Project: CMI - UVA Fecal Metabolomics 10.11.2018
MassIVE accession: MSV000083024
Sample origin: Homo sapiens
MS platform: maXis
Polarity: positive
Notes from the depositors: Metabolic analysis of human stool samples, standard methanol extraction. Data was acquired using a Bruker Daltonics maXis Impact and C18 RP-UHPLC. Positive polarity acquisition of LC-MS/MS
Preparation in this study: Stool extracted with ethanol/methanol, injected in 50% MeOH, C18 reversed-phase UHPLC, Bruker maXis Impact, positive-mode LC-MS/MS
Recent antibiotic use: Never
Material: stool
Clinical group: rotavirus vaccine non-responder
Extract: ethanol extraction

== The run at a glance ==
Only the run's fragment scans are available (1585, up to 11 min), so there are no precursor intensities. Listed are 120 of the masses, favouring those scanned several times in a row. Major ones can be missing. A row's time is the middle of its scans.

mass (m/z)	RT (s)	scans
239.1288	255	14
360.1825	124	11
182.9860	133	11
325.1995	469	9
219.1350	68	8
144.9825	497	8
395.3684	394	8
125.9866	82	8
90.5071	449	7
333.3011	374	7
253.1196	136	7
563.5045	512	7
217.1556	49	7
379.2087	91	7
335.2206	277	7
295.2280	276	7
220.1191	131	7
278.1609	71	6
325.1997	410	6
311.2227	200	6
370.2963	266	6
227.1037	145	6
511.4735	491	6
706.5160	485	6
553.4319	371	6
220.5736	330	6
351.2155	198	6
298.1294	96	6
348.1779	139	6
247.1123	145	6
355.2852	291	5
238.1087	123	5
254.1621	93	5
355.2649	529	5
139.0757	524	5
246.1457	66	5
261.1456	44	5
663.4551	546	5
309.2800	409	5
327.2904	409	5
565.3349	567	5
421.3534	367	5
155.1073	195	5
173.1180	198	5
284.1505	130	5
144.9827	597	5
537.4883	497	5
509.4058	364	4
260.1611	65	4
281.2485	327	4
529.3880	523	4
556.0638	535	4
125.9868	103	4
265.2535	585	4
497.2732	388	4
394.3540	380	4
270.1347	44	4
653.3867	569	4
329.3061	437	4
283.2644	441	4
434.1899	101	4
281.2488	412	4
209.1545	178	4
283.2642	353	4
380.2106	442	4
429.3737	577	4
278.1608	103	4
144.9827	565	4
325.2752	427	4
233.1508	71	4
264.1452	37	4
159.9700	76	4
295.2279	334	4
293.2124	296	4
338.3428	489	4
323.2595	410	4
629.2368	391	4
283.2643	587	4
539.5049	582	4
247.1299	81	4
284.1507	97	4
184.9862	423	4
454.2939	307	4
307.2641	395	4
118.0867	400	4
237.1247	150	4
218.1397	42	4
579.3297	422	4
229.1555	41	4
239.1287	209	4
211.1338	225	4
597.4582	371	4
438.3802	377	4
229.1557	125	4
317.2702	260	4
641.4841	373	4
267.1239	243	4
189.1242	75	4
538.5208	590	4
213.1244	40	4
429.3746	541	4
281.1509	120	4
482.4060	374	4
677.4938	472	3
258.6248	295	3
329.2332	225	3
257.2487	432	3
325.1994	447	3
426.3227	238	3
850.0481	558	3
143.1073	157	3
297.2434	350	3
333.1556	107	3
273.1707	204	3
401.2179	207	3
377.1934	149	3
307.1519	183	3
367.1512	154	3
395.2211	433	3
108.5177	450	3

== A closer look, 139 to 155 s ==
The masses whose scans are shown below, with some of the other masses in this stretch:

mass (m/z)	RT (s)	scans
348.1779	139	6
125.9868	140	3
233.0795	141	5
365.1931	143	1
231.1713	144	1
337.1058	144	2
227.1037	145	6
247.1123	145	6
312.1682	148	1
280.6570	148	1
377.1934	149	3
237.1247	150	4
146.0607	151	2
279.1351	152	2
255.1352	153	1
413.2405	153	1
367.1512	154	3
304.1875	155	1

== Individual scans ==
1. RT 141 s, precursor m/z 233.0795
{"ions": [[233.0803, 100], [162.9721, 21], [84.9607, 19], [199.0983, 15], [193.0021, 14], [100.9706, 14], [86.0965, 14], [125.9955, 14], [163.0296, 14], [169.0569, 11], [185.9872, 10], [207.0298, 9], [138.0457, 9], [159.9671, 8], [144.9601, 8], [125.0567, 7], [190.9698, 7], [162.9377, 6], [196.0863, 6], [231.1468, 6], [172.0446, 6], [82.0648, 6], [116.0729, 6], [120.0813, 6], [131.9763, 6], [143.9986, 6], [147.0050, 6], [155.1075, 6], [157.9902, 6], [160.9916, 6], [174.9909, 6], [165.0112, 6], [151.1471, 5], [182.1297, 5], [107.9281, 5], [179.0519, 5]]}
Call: By mass alone: 86.0965 C5H12N+, 82.0648 C5H8N+.

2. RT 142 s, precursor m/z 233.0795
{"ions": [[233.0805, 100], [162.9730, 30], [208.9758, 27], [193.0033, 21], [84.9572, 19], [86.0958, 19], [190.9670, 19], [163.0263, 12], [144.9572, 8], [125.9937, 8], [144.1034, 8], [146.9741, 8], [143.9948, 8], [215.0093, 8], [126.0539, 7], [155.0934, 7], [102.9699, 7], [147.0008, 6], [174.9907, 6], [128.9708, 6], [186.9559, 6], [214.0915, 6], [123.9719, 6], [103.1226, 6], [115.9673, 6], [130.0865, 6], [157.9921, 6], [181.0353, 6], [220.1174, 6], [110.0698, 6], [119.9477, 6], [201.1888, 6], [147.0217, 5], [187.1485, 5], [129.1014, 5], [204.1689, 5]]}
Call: By mass alone: 130.0865 C6H12NO2+.

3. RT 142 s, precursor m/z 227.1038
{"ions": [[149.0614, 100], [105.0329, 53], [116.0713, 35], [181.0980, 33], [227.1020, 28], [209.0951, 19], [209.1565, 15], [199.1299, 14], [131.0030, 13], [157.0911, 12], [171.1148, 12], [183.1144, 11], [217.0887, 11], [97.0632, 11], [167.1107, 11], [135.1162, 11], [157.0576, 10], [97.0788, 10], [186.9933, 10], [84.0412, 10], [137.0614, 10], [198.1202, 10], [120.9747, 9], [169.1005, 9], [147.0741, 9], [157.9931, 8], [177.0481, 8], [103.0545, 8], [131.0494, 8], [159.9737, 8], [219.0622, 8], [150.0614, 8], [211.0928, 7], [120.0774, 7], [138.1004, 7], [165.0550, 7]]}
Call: Tentative composition C10H15N2O4+. Some main peaks are unassigned, so the spectrum may be mixed.

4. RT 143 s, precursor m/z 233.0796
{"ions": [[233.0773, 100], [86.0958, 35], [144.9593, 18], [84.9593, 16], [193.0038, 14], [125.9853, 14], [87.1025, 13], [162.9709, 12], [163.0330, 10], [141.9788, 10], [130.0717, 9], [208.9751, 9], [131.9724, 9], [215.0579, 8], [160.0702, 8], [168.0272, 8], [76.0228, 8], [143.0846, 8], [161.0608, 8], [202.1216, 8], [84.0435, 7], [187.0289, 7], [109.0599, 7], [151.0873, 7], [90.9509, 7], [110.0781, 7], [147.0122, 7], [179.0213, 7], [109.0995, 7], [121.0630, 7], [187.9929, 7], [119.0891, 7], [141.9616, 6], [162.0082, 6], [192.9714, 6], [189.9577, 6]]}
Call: By mass alone: 151.0873 C8H11N2O+.

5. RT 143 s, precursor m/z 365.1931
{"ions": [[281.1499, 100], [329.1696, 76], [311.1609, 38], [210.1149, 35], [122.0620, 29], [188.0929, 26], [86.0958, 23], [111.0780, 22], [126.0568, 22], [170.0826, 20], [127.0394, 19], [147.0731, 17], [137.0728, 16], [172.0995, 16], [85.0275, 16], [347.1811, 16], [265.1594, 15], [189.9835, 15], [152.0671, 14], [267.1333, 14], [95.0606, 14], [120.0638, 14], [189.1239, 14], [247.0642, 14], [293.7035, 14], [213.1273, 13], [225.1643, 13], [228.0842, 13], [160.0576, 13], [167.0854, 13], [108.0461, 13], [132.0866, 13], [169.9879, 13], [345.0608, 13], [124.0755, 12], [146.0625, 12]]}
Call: Neutral losses: H2O to 347.1811, 3 H2O to 311.1609. By mass alone: 127.0394 C6H7O3+, 95.0606 C5H7N2+.

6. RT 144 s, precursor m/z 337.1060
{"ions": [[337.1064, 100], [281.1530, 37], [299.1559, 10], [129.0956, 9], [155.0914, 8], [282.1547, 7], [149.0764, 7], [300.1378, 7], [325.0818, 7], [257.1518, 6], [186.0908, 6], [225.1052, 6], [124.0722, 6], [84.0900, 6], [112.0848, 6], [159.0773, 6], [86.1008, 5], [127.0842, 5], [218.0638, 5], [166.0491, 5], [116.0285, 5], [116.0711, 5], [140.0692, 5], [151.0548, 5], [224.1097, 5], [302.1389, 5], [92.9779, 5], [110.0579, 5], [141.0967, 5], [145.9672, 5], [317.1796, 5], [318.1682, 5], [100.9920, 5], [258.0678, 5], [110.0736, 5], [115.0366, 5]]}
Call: Tentative composition C18H18NaO5+. Another ion of the same compound would help confirm this.

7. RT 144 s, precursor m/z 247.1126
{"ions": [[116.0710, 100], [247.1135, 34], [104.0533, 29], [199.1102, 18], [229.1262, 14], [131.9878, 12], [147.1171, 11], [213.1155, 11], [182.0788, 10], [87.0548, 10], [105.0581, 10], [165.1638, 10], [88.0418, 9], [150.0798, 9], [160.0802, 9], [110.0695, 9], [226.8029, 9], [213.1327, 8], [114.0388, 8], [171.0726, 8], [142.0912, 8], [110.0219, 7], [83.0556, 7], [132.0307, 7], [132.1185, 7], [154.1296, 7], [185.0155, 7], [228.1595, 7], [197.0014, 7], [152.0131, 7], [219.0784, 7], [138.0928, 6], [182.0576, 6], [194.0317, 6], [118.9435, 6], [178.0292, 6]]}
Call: Likely formula C10H18N2O3S ([M+H]+, ion C10H19N2O3S+). This scan alone may not settle the call. Estimated probability 0.80.
Candidates for C10H18N2O3S [M+H]+, with the chance of each:
- Methionylproline, CSCCC(N)C(=O)N1CCCC1C(=O)O, p=28%
- other, p=72%
Annotated peaks:
- 87.0548 C3H7N2O+ (loss of C7H12O2S)
- 104.0533 C4H10NS+ (loss of C6H9NO3)
- 116.0710 C5H10NO2+ (loss of C5H9NOS)
- 160.0802 C7H14NOS+ (loss of C3H5NO2)
- 247.1135 C10H19N2O3S+ precursor

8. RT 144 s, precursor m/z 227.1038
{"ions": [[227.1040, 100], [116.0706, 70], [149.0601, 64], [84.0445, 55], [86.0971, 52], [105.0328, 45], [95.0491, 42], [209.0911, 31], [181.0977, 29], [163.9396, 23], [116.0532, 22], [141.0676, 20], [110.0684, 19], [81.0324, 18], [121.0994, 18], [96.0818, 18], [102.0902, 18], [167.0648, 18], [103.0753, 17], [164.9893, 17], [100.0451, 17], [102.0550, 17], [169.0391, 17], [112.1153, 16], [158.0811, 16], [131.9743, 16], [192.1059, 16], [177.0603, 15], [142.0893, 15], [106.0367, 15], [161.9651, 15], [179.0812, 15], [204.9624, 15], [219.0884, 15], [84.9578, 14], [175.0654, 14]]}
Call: The ion is C10H15N2O4+.

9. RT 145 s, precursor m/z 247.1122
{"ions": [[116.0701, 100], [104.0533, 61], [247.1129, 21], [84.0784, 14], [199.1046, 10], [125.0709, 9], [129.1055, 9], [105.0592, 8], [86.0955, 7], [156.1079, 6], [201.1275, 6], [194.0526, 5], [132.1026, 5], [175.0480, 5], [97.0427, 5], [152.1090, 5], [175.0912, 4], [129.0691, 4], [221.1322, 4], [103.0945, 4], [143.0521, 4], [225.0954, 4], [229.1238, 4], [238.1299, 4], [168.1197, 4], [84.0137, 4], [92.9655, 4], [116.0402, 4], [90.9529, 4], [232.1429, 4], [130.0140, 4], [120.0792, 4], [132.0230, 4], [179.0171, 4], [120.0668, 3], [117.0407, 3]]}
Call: Likely formula C10H18N2O3S ([M+H]+, ion C10H19N2O3S+). Estimated probability 0.82.
Candidates for C10H18N2O3S [M+H]+, with the chance of each:
- Methionylproline, CSCCC(N)C(=O)N1CCCC1C(=O)O, p=38%
- other, p=62%
Annotated peaks:
- 104.0533 C4H10NS+ (loss of C6H9NO3)
- 116.0701 C5H10NO2+ (loss of C5H9NOS)
- 125.0709 C6H9N2O+ (loss of C4H10O2S)
- 132.1026 C6H14NO2+ (loss of C4H5NOS)
- 143.0521 C7H11OS+ (loss of C3H8N2O2)
- 175.0912 C7H15N2OS+ (loss of C3H4O2)
- 247.1129 C10H19N2O3S+ precursor

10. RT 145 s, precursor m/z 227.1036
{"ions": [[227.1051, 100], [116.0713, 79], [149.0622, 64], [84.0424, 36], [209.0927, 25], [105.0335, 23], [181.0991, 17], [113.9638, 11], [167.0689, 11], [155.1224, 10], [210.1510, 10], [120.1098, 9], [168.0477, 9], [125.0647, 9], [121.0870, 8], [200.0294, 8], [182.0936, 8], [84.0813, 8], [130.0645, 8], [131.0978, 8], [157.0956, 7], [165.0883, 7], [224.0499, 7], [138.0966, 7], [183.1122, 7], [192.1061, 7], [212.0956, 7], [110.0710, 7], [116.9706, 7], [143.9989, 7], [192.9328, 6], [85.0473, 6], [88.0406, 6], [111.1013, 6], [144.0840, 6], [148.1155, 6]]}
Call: Neutral losses: H2O to 209.0927. By mass alone: 121.0870 C5H13O3+, 116.0713 C5H10NO2+, 110.0710 C5H8N3+, 84.0813 C5H10N+.

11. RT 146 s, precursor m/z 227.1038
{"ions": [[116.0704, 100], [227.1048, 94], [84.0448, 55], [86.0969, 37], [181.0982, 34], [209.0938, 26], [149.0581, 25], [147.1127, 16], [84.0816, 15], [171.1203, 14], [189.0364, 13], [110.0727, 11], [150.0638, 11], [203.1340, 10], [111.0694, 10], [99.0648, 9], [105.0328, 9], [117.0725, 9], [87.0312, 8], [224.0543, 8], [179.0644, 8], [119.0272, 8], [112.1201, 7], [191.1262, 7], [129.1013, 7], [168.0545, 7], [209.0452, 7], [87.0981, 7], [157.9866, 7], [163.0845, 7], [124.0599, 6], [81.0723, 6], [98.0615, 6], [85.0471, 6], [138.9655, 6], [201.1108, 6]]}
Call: Neutral losses: H2O to 209.0938, CH2O2 to 181.0982. Ranked ion formulas (unconfirmed): C10H15N2O4+, score 0.92. The first would be C10H14N2O4 as [M+H]+. If C10H15N2O4+: assigned product ions: 181.0982 C9H13N2O2+, 124.0599 C3H10NO4+, 116.0704 C5H10NO2+, 105.0328 C7H5O+, 86.0969 C5H12N+, 84.0816 C5H10N+, 84.0448 C4H6NO+. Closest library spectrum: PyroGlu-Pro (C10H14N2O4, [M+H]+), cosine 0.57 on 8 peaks; too weak to name it.

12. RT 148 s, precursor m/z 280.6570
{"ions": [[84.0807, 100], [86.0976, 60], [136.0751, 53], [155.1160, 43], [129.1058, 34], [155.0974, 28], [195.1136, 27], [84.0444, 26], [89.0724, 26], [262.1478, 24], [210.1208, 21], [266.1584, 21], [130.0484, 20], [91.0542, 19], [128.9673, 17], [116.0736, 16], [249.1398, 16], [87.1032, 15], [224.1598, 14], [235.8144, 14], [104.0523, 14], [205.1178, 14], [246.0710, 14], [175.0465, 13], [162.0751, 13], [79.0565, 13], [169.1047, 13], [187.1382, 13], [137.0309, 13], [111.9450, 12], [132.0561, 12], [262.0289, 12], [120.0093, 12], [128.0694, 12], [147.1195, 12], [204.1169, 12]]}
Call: Not annotated.

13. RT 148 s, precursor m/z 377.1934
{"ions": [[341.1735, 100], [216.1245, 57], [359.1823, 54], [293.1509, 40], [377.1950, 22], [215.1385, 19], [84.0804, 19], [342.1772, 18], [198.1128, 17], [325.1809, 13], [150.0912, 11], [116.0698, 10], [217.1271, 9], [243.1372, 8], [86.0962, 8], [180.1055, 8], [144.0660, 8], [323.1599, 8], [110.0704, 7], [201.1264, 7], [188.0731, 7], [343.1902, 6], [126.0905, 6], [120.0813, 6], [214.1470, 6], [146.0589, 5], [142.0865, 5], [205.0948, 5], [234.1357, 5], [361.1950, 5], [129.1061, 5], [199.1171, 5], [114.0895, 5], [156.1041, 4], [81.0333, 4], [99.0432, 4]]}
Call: Likely formula C16H28N2O8 ([M+H]+, ion C16H29N2O8+). Estimated probability 0.86.
Candidates for C16H28N2O8 [M+H]+, with the chance of each:
- CC(C)C(NCC(=O)C(O)C(O)C(O)CO)C(=O)N1CCCC1C(=O)O (in silico), p=9%
- CC(C)C(NCC1(O)OC(CO)C(O)C1O)C(=O)N1CCCC1C(=O)O (in silico), p=5%
- other, p=86%
Annotated peaks:
- 81.0333 C5H5O+
- 84.0804 C5H10N+
- 86.0962 C5H12N+
- 120.0813 C8H10N+
- 142.0865 C7H12NO2+
- 144.0660 C6H10NO3+
- 150.0912 C9H12NO+
- 198.1128 C10H16NO3+ (loss of C6H13NO5)
- 215.1385 C10H19N2O3+ (loss of C6H10O5)
- 216.1245 C10H18NO4+ (loss of C6H11NO4)
- 293.1509 C15H21N2O4+
- 323.1599 C16H23N2O5+ (loss of 3 H2O)
- 359.1823 C16H27N2O7+ (loss of H2O)
- 377.1950 C16H29N2O8+ precursor

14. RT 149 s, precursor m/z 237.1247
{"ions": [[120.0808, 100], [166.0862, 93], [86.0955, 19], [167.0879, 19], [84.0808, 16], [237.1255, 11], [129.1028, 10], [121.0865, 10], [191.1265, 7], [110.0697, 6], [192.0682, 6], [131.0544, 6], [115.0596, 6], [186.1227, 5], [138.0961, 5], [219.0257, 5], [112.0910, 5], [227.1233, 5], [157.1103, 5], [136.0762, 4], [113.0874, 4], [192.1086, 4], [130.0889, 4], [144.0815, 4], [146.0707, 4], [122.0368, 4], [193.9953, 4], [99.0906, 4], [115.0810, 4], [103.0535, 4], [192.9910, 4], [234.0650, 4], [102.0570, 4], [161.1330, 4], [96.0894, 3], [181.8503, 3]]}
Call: [M+H]+ of C12H16N2O3; a weak lead is Ala-phe, CC(N)C(=O)NC(Cc1ccccc1)C(=O)O or something close to it. This scan alone may not settle the call. Estimated probability 0.54.
Candidates for C12H16N2O3 [M+H]+, with the chance of each:
- Ala-phe, CC(N)C(=O)NC(Cc1ccccc1)C(=O)O, p=29%
- beta-Ala-Phe, NCCC(=O)NC(Cc1ccccc1)C(=O)O, p=19%
- other, p=52%
Annotated peaks:
- 84.0808 C5H10N+ (loss of C7H7NO3)
- 120.0808 C8H10N+ (loss of C4H7NO3)
- 129.1028 C6H13N2O+ (loss of C6H4O2)
- 136.0762 C8H10NO+ (loss of C4H7NO2)
- 166.0862 C9H12NO2+ (loss of C3H5NO)
- 237.1255 C12H17N2O3+ precursor

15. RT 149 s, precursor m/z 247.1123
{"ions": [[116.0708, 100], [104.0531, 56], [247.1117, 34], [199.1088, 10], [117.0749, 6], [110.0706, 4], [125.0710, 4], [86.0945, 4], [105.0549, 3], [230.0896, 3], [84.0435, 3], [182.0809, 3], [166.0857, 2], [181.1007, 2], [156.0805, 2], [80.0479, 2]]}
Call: [M+H]+ of C10H18N2O3S; probably Methionylproline, CSCCC(N)C(=O)N1CCCC1C(=O)O or a near isomer. Estimated probability 0.76. Likely class: Carboxylic acids and derivatives.
Annotated peaks:
- 104.0531 C4H10NS+ (loss of C6H9NO3)
- 116.0708 C5H10NO2+ (loss of C5H9NOS)
- 199.1088 C9H15N2O3+ (loss of CH4S)
- 247.1117 C10H19N2O3S+ precursor

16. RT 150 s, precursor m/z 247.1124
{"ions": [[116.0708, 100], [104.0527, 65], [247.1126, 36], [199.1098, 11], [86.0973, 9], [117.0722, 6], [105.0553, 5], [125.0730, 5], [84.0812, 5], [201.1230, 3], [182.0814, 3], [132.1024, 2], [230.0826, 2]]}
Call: [M+H]+ of C10H18N2O3S; probably Methionylproline, CSCCC(N)C(=O)N1CCCC1C(=O)O or a near isomer. Estimated probability 0.76.
Annotated peaks:
- 84.0812 C5H10N+ (loss of C5H9NO3S)
- 86.0973 C5H12N+ (loss of C5H7NO3S)
- 104.0527 C4H10NS+ (loss of C6H9NO3)
- 116.0708 C5H10NO2+ (loss of C5H9NOS)
- 247.1126 C10H19N2O3S+ precursor

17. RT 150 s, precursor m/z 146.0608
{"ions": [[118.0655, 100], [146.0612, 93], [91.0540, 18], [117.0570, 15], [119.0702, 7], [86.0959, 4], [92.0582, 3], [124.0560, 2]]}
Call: The ion is C9H8NO+. This scan alone may not settle the call. Estimated probability 0.98.
Annotated peaks:
- 91.0540 C7H7+ (loss of C2HNO)
- 117.0570 C8H7N+•
- 118.0655 C8H8N+ (loss of CO)
- 146.0612 C9H8NO+ precursor

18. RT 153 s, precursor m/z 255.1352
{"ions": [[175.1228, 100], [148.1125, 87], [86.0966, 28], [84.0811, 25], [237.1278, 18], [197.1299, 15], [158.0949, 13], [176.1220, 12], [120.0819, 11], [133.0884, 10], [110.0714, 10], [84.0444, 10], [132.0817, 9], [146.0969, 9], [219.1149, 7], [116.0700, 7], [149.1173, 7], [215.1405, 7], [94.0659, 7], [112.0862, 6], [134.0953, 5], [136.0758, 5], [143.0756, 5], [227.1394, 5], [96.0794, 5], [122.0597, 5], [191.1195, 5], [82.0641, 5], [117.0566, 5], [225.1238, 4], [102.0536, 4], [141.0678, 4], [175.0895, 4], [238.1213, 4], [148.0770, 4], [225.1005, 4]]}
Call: Tentatively pyrraline, NC(CCCCn1c(C=O)ccc1CO)C(=O)O (C12H18N2O4, [M+H]+). Estimated probability 0.66.
Candidates for C12H18N2O4 [M+H]+, with the chance of each:
- pyrraline, NC(CCCCn1c(C=O)ccc1CO)C(=O)O, p=66%
- NC(CCCCc1cc(CO)[nH]c1C=O)C(=O)O, p=4%
- other, p=30%
Annotated peaks:
- 84.0444 C4H6NO+ (loss of C8H13NO3)
- 84.0811 C5H10N+ (loss of C7H9NO4)
- 86.0966 C5H12N+ (loss of C7H7NO4)
- 94.0659 C6H8N+ (loss of C6H11NO4)
- 116.0700 C5H10NO2+ (loss of C7H9NO2)
- 120.0819 C8H10N+ (loss of C4H9NO4)
- 122.0597 C7H8NO+ (loss of C5H11NO3)
- 132.0817 C9H10N+ (loss of C3H9NO4)
- 133.0884 C9H11N+•
- 136.0758 C8H10NO+ (loss of C4H9NO3)
- 146.0969 C10H12N+ (loss of C2H7NO4)
- 148.1125 C10H14N+ (loss of C2H5NO4)
- 175.1228 C11H15N2+ (loss of CH4O4)
- 197.1299 C10H17N2O2+ (loss of C2H2O2)
- 225.1238 C11H17N2O3+ (loss of CH2O)
- 227.1394 C11H19N2O3+ (loss of CO)

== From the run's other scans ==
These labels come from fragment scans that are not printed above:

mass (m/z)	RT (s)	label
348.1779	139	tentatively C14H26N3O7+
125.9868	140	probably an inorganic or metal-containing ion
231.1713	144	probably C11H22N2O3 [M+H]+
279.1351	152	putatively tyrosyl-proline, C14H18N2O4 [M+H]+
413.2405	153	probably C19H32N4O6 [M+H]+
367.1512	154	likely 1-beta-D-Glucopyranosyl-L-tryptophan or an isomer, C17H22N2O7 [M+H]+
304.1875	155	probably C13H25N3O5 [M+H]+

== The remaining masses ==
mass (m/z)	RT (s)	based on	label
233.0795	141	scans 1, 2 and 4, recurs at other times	unlabelled (perhaps background, or a peak's tail)
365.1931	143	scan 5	unlabelled
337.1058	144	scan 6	tentatively C18H18NaO5+
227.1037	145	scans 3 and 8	tentatively C10H15N2O4+ (the spectrum may be mixed)
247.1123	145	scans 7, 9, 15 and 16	likely Methionylproline or an isomer, C10H18N2O3S [M+H]+
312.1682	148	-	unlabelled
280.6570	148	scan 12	unlabelled
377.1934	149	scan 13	probably C16H28N2O8 [M+H]+
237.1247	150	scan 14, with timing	tentatively Ala-phe or an isomer, C12H16N2O3 [M+H]+, though it may just be [M+H-H2O]+ of the molecule that gives 255.1352 (tentatively pyrraline)
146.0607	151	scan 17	probably C9H8NO+
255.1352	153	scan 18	tentatively pyrraline, C12H18N2O4 [M+H]+